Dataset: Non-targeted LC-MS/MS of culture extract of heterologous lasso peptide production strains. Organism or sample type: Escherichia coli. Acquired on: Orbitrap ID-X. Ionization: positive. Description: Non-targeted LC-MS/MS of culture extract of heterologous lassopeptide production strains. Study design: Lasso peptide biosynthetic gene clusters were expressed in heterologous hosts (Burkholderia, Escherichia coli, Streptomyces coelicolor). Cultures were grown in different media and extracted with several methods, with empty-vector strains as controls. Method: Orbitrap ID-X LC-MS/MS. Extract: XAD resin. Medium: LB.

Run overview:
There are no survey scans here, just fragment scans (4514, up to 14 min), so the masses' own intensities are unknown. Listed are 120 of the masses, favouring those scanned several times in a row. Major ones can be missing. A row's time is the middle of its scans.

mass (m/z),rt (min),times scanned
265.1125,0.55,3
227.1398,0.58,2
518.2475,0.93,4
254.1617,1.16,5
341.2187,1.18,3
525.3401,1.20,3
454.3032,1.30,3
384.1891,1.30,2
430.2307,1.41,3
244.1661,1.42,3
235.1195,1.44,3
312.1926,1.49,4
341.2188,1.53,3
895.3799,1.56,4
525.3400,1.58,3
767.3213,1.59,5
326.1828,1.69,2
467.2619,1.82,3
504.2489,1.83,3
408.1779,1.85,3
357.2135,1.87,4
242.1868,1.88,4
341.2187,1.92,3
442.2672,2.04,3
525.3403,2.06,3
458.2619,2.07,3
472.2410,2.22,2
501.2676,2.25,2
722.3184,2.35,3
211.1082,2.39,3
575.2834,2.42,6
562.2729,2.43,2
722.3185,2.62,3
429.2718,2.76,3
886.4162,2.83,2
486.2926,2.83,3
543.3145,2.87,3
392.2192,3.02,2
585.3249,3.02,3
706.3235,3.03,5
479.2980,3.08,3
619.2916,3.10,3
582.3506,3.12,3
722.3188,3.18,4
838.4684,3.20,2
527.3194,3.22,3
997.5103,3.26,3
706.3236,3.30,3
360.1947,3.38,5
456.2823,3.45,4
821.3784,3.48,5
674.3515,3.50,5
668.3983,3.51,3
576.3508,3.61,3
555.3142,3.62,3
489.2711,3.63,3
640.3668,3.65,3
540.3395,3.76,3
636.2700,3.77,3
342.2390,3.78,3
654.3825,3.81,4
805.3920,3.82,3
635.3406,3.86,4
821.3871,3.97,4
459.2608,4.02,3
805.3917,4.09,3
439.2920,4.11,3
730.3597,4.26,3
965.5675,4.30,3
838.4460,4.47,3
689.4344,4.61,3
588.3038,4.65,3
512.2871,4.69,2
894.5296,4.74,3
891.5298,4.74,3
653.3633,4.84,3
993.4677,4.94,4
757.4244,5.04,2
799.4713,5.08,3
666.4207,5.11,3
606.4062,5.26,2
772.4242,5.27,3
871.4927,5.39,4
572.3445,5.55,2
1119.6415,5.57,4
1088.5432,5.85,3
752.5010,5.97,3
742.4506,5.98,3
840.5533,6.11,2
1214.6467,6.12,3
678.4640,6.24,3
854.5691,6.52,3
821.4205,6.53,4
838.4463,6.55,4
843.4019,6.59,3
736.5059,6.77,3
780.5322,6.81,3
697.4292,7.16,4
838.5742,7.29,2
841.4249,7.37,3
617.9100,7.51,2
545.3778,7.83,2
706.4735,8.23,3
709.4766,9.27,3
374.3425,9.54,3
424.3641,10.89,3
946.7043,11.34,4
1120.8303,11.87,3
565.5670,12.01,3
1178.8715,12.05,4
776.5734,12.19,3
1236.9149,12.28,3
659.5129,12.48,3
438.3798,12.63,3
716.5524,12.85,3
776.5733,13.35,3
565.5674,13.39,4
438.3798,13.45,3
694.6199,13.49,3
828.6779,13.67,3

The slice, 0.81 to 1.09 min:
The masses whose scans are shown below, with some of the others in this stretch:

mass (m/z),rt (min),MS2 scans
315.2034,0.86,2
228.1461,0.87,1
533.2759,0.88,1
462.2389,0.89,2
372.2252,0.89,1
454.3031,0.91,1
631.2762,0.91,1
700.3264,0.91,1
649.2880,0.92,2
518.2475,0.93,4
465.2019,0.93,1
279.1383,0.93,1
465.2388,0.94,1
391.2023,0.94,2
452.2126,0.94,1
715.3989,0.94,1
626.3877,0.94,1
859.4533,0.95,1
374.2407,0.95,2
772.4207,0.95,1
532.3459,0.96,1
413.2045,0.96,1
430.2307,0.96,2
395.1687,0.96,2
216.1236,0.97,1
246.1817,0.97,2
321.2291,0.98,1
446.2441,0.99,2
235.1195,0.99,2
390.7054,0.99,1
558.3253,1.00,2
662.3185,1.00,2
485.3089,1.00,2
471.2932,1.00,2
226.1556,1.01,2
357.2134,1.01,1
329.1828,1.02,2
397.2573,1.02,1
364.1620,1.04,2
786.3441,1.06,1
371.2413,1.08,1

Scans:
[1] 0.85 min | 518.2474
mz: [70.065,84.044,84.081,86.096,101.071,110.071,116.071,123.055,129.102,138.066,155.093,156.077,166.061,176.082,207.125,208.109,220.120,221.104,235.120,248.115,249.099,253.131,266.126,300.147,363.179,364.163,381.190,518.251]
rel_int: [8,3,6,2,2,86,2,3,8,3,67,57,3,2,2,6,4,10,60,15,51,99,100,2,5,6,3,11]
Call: Fragments: 253.131 C11H17N4O3+, 235.120 C11H15N4O2+, 155.093 C6H11N4O+, 110.071 C5H8N3+. C22H32N9O6+; most likely C22H31N9O6 as [M+H]+. No structure assigned. Confidence 1.00. Likely class: Carboxylic acids and derivatives.
Ranked candidates for C22H31N9O6 [M+H]+:
NC(=O)CCC(NC(=O)C(N)Cc1cnc[nH]1)C(=O)N1CCCC1C(=O)NC(Cc1cnc[nH]1)C(=O)O (in silico), p=0.21
other, p=0.79

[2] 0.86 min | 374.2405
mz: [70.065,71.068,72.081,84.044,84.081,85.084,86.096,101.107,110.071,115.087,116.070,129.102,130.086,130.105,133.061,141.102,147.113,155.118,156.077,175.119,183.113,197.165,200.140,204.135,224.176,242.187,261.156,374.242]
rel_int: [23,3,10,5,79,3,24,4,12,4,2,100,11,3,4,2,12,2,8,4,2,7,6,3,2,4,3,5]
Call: Assigned product ions: 129.102 C6H13N2O+, 86.096 C5H12N+, 84.081 C5H10N+. C16H32N5O5+; most likely C16H31N5O5 as [M+H]+. No structure assigned. Confidence 0.97. Likely class: Polypeptides.

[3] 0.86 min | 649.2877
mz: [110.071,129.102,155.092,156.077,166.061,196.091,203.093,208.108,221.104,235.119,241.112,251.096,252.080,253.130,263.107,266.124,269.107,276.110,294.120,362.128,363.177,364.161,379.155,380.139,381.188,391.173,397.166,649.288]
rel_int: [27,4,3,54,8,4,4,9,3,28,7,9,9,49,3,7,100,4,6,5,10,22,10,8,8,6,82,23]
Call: Fragments: 166.061 C7H8N3O2+, 156.077 C6H10N3O2+, 110.071 C5H8N3+. C27H41N10O7S+; most likely C27H40N10O7S as [M+H]+. No structure assigned. Confidence 0.99. Likely class: Carboxylic acids and derivatives.
Ranked candidates for C27H40N10O7S [M+H]+:
CSCCC(N)C(=O)NC(Cc1cnc[nH]1)C(=O)NC(CCC(N)=O)C(=O)N1CCCC1C(=O)NC(Cc1cnc[nH]1)C(=O)O (in silico), p=0.20
CSCCC(N)C(=O)NC(Cc1cnc[nH]1)C(=O)NC(CCC(N)=O)C(=O)NC(Cc1cnc[nH]1)C(=O)N1CCCC1C(=O)O (in silico), p=0.03
other, p=0.77

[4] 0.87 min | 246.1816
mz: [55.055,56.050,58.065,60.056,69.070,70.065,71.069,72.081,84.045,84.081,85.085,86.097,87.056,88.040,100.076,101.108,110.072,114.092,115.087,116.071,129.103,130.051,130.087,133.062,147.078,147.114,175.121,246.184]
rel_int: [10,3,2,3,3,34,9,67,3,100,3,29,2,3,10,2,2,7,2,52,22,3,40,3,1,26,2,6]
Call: Assigned ions: 84.081 C5H10N+, 72.081 C4H10N+. The ion is C11H24N3O3+. Confidence 1.00. Likely class: Carboxylic acids and derivatives.

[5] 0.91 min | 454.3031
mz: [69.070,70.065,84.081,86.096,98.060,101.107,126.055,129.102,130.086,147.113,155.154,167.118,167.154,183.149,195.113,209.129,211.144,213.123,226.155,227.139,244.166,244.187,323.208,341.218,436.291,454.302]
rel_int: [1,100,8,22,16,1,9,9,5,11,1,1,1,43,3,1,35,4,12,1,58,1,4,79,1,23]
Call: Assigned ions: 341.218 C16H29N4O4+, 244.166 C11H22N3O3+, 70.065 C4H8N+. C22H40N5O5+; most likely C22H39N5O5 as [M+H]+. No structure assigned. Confidence 0.99. Likely class: Polypeptides.
Ranked candidates for C22H39N5O5 [M+H]+:
CCC(C)C(N)C(=O)N1CCCC1C(=O)N1CCCC1C(=O)NC(CCCCN)C(=O)O (in silico), p=0.20
other, p=0.80

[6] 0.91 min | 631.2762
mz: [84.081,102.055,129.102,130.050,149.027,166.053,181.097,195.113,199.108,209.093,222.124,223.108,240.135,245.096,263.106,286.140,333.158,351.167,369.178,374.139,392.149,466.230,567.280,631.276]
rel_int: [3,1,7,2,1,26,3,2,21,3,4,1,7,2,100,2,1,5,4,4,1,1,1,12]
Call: Peaks explained: 199.108 C9H15N2O3+, 166.053 C5H12NO3S+. C26H43N6O10S+; most likely C26H42N6O10S as [M+H]+. No structure assigned. Confidence 0.92.
Ranked candidates for C26H42N6O10S [M+H]+:
CS(=O)CCC(NC(=O)C1CCCN1C(=O)C(CCC(=O)O)NC(=O)C(CCCCN)NC(=O)C1CCC(=O)N1)C(=O)O (in silico), p=0.21
other, p=0.79

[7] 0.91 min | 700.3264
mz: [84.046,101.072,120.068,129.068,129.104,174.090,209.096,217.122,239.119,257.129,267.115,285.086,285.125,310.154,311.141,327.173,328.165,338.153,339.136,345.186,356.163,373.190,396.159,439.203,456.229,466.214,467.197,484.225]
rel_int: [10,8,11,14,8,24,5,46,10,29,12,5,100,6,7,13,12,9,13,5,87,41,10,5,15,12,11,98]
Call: Fragments: 373.190 C24H25N2O2+, 285.086 C15H13N2O4+, 267.115 C13H16FN2O3+, 217.122 C14H17O2+. Level 4: C37H42FN7O6 | [M+H]+.

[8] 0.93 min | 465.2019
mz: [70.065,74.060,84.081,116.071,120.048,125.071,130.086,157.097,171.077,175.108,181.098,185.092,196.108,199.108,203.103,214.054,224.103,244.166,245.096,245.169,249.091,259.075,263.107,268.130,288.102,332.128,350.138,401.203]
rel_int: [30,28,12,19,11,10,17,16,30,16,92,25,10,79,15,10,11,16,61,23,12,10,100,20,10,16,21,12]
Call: Fragments: 263.107 C10H19N2O4S+, 199.108 C9H15N2O3+, 181.098 C9H13N2O2+, 70.065 C4H8N+. C18H33N4O8S+; most likely C18H32N4O8S as [M+H]+. No structure assigned. Confidence 0.98. Likely class: Polypeptides.
Ranked candidates for C18H32N4O8S [M+H]+:
CC(O)C(N)C(=O)NC(C(=O)NC(CCS(C)=O)C(=O)N1CCCC1C(=O)O)C(C)O (in silico), p=0.10
other, p=0.90

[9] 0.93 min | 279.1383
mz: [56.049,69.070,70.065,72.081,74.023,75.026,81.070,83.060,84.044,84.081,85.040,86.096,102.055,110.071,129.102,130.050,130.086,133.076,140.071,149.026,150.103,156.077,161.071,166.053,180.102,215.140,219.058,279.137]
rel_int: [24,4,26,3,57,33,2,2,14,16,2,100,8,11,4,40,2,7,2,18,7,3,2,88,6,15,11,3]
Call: Assigned ions: 166.053 C5H12NO3S+, 86.096 C5H12N+. C11H23N2O4S+; most likely C11H22N2O4S as [M+H]+. No structure assigned. Confidence 0.97. Likely class: Carboxylic acids and derivatives.
Ranked candidates for C11H22N2O4S [M+H]+:
Ile-Met(O), CCC(C)C(N)C(=O)NC(CC[S+](C)[O-])C(=O)O, p=0.32
CC(C)CC(N)C(=O)NC(CCS(C)=O)C(=O)O, p=0.09
other, p=0.59

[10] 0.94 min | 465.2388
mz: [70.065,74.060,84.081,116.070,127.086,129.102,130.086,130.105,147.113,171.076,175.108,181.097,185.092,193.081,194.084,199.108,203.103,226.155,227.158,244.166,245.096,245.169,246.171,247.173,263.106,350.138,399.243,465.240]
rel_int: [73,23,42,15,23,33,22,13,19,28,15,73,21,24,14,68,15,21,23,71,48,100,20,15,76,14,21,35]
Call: Small ions: 171.076 C7H11N2O3+, 129.102 C6H13N2O+, 84.081 C5H10N+, 74.060 C3H8NO+, 70.065 C4H8N+.

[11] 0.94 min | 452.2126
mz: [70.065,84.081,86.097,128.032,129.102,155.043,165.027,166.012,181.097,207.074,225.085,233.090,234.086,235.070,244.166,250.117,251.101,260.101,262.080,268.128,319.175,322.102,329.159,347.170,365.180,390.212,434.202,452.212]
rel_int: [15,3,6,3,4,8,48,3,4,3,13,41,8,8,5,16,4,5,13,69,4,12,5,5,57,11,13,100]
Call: Assigned product ions: 365.180 C15H26N4NaO5+, 268.128 C10H19N3NaO4+, 165.027 C5H6N2NaO3+. C18H31N5NaO7+; most likely C18H31N5O7 as [M+Na]+. No structure assigned. Confidence 1.00. Likely class: Polypeptides.

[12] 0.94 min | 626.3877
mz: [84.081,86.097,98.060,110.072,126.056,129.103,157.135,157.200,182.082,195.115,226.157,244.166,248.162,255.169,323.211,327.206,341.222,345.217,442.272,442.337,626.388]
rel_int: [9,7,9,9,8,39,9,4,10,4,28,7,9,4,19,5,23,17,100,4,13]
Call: Fragments: 341.222 C21H29N2O2+, 129.103 C6H13N2O+. C29H52N7O8+; most likely C29H51N7O8 as [M+H]+. No structure assigned. Confidence 0.97. Likely class: Polypeptides.

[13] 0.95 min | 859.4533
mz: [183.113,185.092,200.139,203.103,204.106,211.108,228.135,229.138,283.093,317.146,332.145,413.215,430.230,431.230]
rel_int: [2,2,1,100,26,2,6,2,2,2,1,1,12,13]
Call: C36H63N10O14+; most likely C18H31N5O7 as [2M+H]+. No structure assigned. Confidence 0.82. Likely class: Polypeptides. Another ion of the same compound would help confirm this.

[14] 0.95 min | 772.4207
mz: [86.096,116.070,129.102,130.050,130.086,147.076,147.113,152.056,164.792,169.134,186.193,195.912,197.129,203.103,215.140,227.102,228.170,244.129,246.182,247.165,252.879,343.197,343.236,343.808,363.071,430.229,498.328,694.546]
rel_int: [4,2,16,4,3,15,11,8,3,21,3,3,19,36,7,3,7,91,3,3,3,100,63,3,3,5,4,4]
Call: Small ions: 169.134 C9H17N2O+, 147.113 C6H15N2O2+, 147.076 C5H11N2O3+.

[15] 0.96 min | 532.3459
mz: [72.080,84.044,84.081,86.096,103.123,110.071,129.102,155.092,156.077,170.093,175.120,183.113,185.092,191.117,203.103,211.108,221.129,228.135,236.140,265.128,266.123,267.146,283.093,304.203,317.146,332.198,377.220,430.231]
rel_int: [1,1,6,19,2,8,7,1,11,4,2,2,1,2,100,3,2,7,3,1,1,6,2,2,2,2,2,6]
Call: Small ions: 156.077 C6H10N3O2+, 110.071 C5H8N3+, 86.096 C5H12N+, 84.081 C5H10N+.

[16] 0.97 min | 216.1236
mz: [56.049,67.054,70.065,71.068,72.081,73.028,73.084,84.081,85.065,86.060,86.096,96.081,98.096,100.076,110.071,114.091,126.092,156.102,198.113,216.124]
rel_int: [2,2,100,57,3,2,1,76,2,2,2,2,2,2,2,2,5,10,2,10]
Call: Fragments: 156.102 C8H14NO2+, 84.081 C5H10N+, 70.065 C4H8N+. The ion is C10H18NO4+. Confidence 1.00. Likely class: Carboxylic acids and derivatives.

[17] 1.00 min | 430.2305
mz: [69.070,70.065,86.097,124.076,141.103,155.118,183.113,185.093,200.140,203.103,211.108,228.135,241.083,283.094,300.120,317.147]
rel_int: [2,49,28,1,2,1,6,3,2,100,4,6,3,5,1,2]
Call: Elutes with scan 11, and together they fit one molecule, C18H31N5O7, as [M+Na]+ there and [M+H]+ here. So this ion is probably C18H32N5O7+.
Ranked candidates for C18H31N5O7 [M+H]+:
CCC(C)C(N)C(=O)NC(CC(N)=O)C(=O)N1CCCC1C(=O)NC(CO)C(=O)O (in silico), p=0.14
other, p=0.86

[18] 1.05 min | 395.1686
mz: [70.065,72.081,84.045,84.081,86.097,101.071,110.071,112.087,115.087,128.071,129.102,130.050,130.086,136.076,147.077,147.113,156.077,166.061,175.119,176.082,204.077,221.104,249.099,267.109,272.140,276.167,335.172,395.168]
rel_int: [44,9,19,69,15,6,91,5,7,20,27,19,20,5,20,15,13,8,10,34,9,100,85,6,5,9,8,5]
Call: Assigned product ions: 249.099 C11H13N4O3+, 221.104 C10H13N4O2+, 110.071 C5H8N3+. Formula only (level 4): C16H22N6O6, [M+H]+.

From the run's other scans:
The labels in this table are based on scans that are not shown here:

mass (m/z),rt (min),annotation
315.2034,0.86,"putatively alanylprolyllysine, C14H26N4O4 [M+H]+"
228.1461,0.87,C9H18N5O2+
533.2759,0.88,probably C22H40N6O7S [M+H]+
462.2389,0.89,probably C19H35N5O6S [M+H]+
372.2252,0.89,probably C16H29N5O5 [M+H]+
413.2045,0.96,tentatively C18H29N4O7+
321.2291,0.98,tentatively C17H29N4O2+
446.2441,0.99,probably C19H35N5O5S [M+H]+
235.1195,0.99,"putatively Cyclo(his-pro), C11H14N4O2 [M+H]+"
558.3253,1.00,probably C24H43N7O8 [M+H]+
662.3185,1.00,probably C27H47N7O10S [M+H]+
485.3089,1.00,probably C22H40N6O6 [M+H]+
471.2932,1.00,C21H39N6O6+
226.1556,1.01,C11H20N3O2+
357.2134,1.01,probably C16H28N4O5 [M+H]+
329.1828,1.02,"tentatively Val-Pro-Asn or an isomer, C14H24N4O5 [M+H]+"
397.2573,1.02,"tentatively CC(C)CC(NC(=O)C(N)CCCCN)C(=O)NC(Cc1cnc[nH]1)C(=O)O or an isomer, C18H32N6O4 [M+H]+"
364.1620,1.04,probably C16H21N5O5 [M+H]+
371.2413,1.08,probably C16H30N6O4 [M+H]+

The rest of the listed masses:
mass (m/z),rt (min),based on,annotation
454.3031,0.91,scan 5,probably C22H39N5O5 [M+H]+
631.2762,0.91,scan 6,probably C26H42N6O10S [M+H]+
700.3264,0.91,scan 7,probably C37H42FN7O6 [M+H]+
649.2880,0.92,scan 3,probably C27H40N10O7S [M+H]+
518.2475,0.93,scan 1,probably C22H31N9O6 [M+H]+
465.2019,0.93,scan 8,probably C18H32N4O8S [M+H]+
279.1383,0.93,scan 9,probably C11H22N2O4S [M+H]+
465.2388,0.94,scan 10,unlabelled
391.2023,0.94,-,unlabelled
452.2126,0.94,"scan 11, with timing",probably [M+Na]+ of the molecule that gives 430.2307 (C18H31N5O7)
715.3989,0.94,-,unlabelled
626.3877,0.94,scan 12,probably C29H51N7O8 [M+H]+
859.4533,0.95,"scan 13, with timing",probably [2M+H]+ of the molecule that gives 430.2307 (C18H31N5O7)
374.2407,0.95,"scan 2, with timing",probably [M+NH4]+ of the molecule that gives 357.2134 (C16H28N4O5)
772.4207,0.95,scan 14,unlabelled
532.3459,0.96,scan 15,unlabelled
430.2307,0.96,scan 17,probably C18H31N5O7 [M+H]+
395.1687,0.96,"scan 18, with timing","probably C16H22N6O6 [M+H]+, though it may just be [M+K]+ of the molecule that gives 357.2134 (C16H28N4O5)"
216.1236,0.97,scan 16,C10H18NO4+
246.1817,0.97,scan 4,C11H24N3O3+
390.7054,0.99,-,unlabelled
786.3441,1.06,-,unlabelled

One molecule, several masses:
- At 0.96 min, 3 masses probably come from one molecule, C18H31N5O7: 430.2307 [M+H]+, 452.2126 [M+Na]+ and 859.4533 [2M+H]+.
- At 1.01 min, 2 masses probably come from one molecule, C16H28N4O5: 357.2134 [M+H]+ and 374.2407 [M+NH4]+.